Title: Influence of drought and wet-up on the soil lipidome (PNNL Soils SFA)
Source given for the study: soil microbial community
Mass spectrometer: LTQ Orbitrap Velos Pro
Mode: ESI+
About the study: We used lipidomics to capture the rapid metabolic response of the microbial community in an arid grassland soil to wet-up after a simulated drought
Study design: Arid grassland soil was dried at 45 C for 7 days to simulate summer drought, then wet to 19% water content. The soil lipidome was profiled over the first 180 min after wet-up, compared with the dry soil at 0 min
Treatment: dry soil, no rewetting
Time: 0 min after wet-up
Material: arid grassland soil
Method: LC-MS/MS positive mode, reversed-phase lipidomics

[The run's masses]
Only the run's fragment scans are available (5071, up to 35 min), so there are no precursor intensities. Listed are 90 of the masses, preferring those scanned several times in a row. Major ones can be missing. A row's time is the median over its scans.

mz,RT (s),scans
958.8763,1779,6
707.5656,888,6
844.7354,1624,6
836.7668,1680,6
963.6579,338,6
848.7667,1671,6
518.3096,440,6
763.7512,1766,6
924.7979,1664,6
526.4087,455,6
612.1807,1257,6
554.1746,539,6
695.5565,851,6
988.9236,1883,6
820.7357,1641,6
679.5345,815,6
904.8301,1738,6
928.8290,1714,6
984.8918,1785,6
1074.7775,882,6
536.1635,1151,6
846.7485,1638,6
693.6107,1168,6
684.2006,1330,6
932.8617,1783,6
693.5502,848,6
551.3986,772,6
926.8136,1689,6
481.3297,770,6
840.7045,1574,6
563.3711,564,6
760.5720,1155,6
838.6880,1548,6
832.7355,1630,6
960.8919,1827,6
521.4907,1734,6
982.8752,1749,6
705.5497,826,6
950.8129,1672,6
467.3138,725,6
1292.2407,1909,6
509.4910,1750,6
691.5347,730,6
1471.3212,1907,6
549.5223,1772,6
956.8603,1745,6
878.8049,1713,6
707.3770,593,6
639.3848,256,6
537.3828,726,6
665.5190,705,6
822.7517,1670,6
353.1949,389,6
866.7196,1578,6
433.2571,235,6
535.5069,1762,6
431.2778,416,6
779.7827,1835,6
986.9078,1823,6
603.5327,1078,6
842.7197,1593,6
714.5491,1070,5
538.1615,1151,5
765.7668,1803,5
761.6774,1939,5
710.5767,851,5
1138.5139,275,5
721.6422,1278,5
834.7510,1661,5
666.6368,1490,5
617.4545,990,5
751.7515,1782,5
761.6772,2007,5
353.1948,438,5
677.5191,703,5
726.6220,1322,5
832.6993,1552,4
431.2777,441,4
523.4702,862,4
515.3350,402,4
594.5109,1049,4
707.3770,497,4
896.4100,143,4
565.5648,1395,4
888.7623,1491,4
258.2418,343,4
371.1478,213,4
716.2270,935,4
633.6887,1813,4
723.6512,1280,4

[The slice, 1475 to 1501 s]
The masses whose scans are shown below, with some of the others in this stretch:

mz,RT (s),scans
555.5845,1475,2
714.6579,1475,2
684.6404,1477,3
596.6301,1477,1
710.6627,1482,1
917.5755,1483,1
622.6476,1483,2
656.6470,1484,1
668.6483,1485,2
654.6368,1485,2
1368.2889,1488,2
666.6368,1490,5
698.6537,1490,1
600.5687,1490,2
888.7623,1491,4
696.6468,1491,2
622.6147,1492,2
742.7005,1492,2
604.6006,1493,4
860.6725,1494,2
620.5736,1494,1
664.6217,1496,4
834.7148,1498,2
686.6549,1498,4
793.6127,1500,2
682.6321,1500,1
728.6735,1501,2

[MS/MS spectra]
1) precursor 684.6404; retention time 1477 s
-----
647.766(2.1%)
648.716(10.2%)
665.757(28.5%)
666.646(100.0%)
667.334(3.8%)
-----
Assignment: Reads as inorganic or metal-containing ion.

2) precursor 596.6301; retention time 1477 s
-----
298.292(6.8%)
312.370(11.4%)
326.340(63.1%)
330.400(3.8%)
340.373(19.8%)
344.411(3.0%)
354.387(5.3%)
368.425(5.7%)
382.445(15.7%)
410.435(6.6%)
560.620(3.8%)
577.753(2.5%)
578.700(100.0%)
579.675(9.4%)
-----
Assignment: Reads as inorganic or metal-containing ion. A better scan would help confirm this.

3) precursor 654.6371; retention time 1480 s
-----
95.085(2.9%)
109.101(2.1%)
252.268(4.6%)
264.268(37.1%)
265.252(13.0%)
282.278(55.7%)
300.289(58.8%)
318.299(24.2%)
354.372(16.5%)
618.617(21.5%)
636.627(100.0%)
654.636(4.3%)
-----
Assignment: Likely the lipid Cer 41:0;O3 (C41H83NO4, [M+H]+).
Assigned peaks:
  252.268 C17H34N+
  264.268 C18H34N+
  265.252 C18H33O+
  282.278 C18H36NO+
  300.289 C18H38NO2+
  318.299 C18H40NO3+
  354.372 C23H48NO+
  618.617 C41H80NO2+
  636.627 C41H82NO3+
  654.636 C41H84NO4+ precursor

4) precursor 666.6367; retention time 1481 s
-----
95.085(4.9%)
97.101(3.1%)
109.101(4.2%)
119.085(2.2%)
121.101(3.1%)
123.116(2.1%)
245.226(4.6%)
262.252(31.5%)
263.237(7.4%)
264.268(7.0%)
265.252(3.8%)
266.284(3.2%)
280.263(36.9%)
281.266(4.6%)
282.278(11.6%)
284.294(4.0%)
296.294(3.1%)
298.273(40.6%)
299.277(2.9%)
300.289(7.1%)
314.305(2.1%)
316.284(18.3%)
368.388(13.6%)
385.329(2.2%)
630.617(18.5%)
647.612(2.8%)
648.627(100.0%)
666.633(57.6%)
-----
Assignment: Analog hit: Cer 42:2;O2 | [M+H]+ | delta +18.0106 | +H2O. That gives C42H84NO4+. The link is tentative.
Assigned peaks:
  95.085 C7H11+
  97.101 C7H13+
  109.101 C8H13+
  119.085 C9H11+
  121.101 C9H13+
  123.116 C9H15+
  245.226 C18H29+
  262.252 C18H32N+
  263.237 C18H31O+
  280.263 C18H34NO+
  298.273 C18H36NO2+
  316.284 C18H38NO3+
  368.388 C24H50NO+
  630.617 C42H80NO2+
  648.627 C42H82NO3+
  666.633 C42H84NO4+ precursor

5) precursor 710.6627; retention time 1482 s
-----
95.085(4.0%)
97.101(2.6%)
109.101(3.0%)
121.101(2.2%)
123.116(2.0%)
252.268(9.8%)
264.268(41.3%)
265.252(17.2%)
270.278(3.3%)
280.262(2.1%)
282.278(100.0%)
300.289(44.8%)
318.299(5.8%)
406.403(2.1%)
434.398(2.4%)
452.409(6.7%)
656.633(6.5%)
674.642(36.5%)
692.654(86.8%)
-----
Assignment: A weak lead: Cer 44:1;O4, C44H87NO5, [M+H]+.
Assigned peaks:
  252.268 C17H34N+
  264.268 C18H34N+
  265.252 C18H33O+
  282.278 C18H36NO+
  300.289 C18H38NO2+
  318.299 C18H40NO3+
  452.409 C28H54NO3+
  656.633 C44H82NO2+
  674.642 C44H84NO3+
  692.654 C44H86NO4+

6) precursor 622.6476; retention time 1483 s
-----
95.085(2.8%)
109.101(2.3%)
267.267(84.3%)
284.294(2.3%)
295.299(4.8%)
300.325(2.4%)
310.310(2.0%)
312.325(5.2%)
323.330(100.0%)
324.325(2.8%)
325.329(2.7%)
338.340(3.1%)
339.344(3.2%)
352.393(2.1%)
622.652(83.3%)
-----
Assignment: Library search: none. Tentative formulas, best first: C41H84NO2+ 0.84. If C41H84NO2+: peaks explained: 323.330 C22H43O+, 312.325 C20H42NO+, 295.299 C20H39O+, 267.267 C18H35O+.

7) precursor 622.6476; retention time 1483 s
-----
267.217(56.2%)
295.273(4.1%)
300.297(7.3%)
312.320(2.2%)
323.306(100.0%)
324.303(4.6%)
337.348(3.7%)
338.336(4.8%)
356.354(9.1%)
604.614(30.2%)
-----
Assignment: Tentative composition C41H84NO2+. A better scan would help confirm this.

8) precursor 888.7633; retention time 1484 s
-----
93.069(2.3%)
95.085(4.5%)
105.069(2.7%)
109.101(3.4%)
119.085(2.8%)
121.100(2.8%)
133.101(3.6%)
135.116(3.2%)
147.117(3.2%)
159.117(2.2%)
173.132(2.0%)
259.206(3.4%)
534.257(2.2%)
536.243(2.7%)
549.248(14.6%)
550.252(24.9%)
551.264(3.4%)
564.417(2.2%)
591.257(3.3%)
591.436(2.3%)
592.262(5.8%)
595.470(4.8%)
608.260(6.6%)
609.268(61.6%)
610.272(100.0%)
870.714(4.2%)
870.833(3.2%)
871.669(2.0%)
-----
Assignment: Tentative composition C55H102NO7+. Some main peaks are unassigned, so the spectrum may be mixed.

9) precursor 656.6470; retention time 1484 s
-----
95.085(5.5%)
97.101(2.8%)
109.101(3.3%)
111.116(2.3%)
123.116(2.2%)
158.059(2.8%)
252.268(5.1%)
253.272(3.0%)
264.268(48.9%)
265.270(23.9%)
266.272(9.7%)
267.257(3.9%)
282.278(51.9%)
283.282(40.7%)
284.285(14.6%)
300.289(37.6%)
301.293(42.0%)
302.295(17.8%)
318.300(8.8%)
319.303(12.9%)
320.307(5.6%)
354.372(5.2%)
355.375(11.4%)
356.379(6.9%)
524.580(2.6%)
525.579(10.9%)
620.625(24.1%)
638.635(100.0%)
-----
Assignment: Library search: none. Formula: undetermined. Precursor loses H2O to 638.635, 2 H2O to 620.625. Fragments with one fitting formula: 95.085 C7H11+.

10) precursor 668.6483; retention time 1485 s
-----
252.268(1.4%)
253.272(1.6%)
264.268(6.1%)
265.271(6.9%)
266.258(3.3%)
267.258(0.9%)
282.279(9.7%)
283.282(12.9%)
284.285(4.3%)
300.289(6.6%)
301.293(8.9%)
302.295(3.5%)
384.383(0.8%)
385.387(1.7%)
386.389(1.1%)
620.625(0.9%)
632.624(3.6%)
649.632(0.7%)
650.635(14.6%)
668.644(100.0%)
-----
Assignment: Reads as inorganic or metal-containing ion. A better scan would help confirm this.

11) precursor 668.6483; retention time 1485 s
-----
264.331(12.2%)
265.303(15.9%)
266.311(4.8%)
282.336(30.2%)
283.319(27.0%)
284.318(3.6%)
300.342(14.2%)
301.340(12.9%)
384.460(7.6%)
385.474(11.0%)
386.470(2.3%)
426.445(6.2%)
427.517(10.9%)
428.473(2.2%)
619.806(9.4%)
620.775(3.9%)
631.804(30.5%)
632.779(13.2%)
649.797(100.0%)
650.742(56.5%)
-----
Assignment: Reads as inorganic or metal-containing ion. A better scan would help confirm this.

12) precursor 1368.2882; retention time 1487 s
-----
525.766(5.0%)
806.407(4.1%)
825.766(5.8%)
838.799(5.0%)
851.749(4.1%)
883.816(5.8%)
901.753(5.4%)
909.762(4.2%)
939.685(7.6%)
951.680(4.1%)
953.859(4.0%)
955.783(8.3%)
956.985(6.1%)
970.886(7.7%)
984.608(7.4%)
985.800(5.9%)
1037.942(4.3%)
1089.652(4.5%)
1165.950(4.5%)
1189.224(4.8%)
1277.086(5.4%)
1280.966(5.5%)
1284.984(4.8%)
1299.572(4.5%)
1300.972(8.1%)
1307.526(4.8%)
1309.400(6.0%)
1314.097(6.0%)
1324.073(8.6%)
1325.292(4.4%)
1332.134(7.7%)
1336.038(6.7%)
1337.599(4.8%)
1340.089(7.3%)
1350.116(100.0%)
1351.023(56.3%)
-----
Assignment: The ion is C84H171N2O10+. Another ion of the same compound would help confirm this. Some main peaks are unassigned, so the spectrum may be mixed.

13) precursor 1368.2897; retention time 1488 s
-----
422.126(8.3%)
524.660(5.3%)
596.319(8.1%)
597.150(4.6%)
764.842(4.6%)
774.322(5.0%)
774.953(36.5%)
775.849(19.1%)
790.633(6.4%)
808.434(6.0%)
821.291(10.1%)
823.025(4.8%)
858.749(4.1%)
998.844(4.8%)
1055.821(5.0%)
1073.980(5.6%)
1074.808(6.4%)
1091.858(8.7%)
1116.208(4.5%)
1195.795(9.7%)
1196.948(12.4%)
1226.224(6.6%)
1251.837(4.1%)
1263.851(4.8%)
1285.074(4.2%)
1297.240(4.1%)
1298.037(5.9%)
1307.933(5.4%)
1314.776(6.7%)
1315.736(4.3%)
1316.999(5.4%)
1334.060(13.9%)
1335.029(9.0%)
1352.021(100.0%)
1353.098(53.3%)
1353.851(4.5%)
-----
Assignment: The ion is C84H171N2O10+. Another ion of the same compound would help confirm this. Some main peaks are unassigned, so the spectrum may be mixed.

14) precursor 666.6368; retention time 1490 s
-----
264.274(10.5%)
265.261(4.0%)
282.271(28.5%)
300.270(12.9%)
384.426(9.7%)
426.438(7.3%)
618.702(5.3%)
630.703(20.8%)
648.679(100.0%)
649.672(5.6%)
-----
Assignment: Tentative composition C42H84NO4+. A better scan would help confirm this. Some main peaks are unassigned, so the spectrum may be mixed.

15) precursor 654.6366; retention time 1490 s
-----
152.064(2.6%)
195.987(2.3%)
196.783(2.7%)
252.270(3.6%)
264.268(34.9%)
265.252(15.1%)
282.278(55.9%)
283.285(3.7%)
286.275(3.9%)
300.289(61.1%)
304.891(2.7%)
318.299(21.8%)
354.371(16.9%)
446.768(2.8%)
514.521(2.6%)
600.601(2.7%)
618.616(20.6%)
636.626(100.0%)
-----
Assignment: Likely the lipid Cer 41:0;O3 (C41H83NO4, [M+H]+).
Assigned peaks:
  264.268 C18H34N+
  265.252 C18H33O+
  282.278 C18H36NO+
  300.289 C18H38NO2+
  318.299 C18H40NO3+
  354.371 C23H48NO+
  618.616 C41H80NO2+
  636.626 C41H82NO3+

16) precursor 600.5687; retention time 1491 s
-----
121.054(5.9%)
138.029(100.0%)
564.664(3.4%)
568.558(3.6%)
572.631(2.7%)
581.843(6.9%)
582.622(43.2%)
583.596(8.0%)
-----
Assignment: Reads as inorganic or metal-containing ion.

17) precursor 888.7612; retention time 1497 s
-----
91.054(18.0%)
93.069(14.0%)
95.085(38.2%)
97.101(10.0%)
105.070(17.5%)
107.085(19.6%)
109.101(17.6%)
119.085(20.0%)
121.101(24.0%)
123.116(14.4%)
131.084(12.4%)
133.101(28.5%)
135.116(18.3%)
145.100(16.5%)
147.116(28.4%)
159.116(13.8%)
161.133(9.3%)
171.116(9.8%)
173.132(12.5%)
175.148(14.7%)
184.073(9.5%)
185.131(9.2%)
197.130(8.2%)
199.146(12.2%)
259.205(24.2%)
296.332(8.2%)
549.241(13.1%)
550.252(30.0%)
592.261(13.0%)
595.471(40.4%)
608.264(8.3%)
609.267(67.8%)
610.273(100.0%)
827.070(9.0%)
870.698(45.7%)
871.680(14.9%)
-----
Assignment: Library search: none. Formula: undetermined. Fragments with one fitting formula: 173.132 C13H17+, 171.116 C13H15+, 161.133 C12H17+, 159.116 C12H15+, 147.116 C11H15+, 145.100 C11H13+, 135.116 C10H15+, 133.101 C10H13+, 131.084 C10H11+, 123.116 C9H15+, 121.101 C9H13+, 119.085 C9H11+, 109.101 C8H13+, 107.085 C8H11+, 105.070 C8H9+, 97.101 C7H13+, 95.085 C7H11+, 93.069 C7H9+, 91.054 C7H7+. Possible markers: 91.054 (benzyl or tropylium).

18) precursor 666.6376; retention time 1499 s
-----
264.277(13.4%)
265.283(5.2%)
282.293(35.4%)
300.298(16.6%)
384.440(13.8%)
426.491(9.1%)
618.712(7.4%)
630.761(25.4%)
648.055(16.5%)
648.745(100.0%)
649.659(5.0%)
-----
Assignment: Tentative composition C42H84NO4+. A better scan would help confirm this. Some main peaks are unassigned, so the spectrum may be mixed.

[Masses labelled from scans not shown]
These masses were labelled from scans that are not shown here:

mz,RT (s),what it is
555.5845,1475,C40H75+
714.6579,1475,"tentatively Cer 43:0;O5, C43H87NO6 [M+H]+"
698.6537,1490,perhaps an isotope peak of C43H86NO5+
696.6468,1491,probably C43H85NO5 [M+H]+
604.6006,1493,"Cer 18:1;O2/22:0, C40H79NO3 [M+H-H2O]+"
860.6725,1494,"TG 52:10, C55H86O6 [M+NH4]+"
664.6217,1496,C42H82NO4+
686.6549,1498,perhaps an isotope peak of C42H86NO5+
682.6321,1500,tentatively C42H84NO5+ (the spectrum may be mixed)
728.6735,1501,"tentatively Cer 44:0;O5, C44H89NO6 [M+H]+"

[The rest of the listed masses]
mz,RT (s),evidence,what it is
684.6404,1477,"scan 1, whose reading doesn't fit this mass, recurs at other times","no label (perhaps background, or a peak's tail)"
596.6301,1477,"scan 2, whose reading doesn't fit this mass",no label
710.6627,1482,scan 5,"tentatively Cer 44:1;O4, C44H87NO5 [M+H]+"
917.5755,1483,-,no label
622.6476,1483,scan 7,tentatively C41H84NO2+
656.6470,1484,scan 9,no label
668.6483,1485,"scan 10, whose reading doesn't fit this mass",no label
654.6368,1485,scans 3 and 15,"likely Cer 41:0;O3, C41H83NO4 [M+H]+"
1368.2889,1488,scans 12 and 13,probably C84H171N2O10+ (the spectrum may be mixed)
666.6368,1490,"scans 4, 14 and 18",C42H84NO4+
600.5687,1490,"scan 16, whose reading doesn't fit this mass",no label
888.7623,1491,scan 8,tentatively C55H102NO7+ (the spectrum may be mixed)
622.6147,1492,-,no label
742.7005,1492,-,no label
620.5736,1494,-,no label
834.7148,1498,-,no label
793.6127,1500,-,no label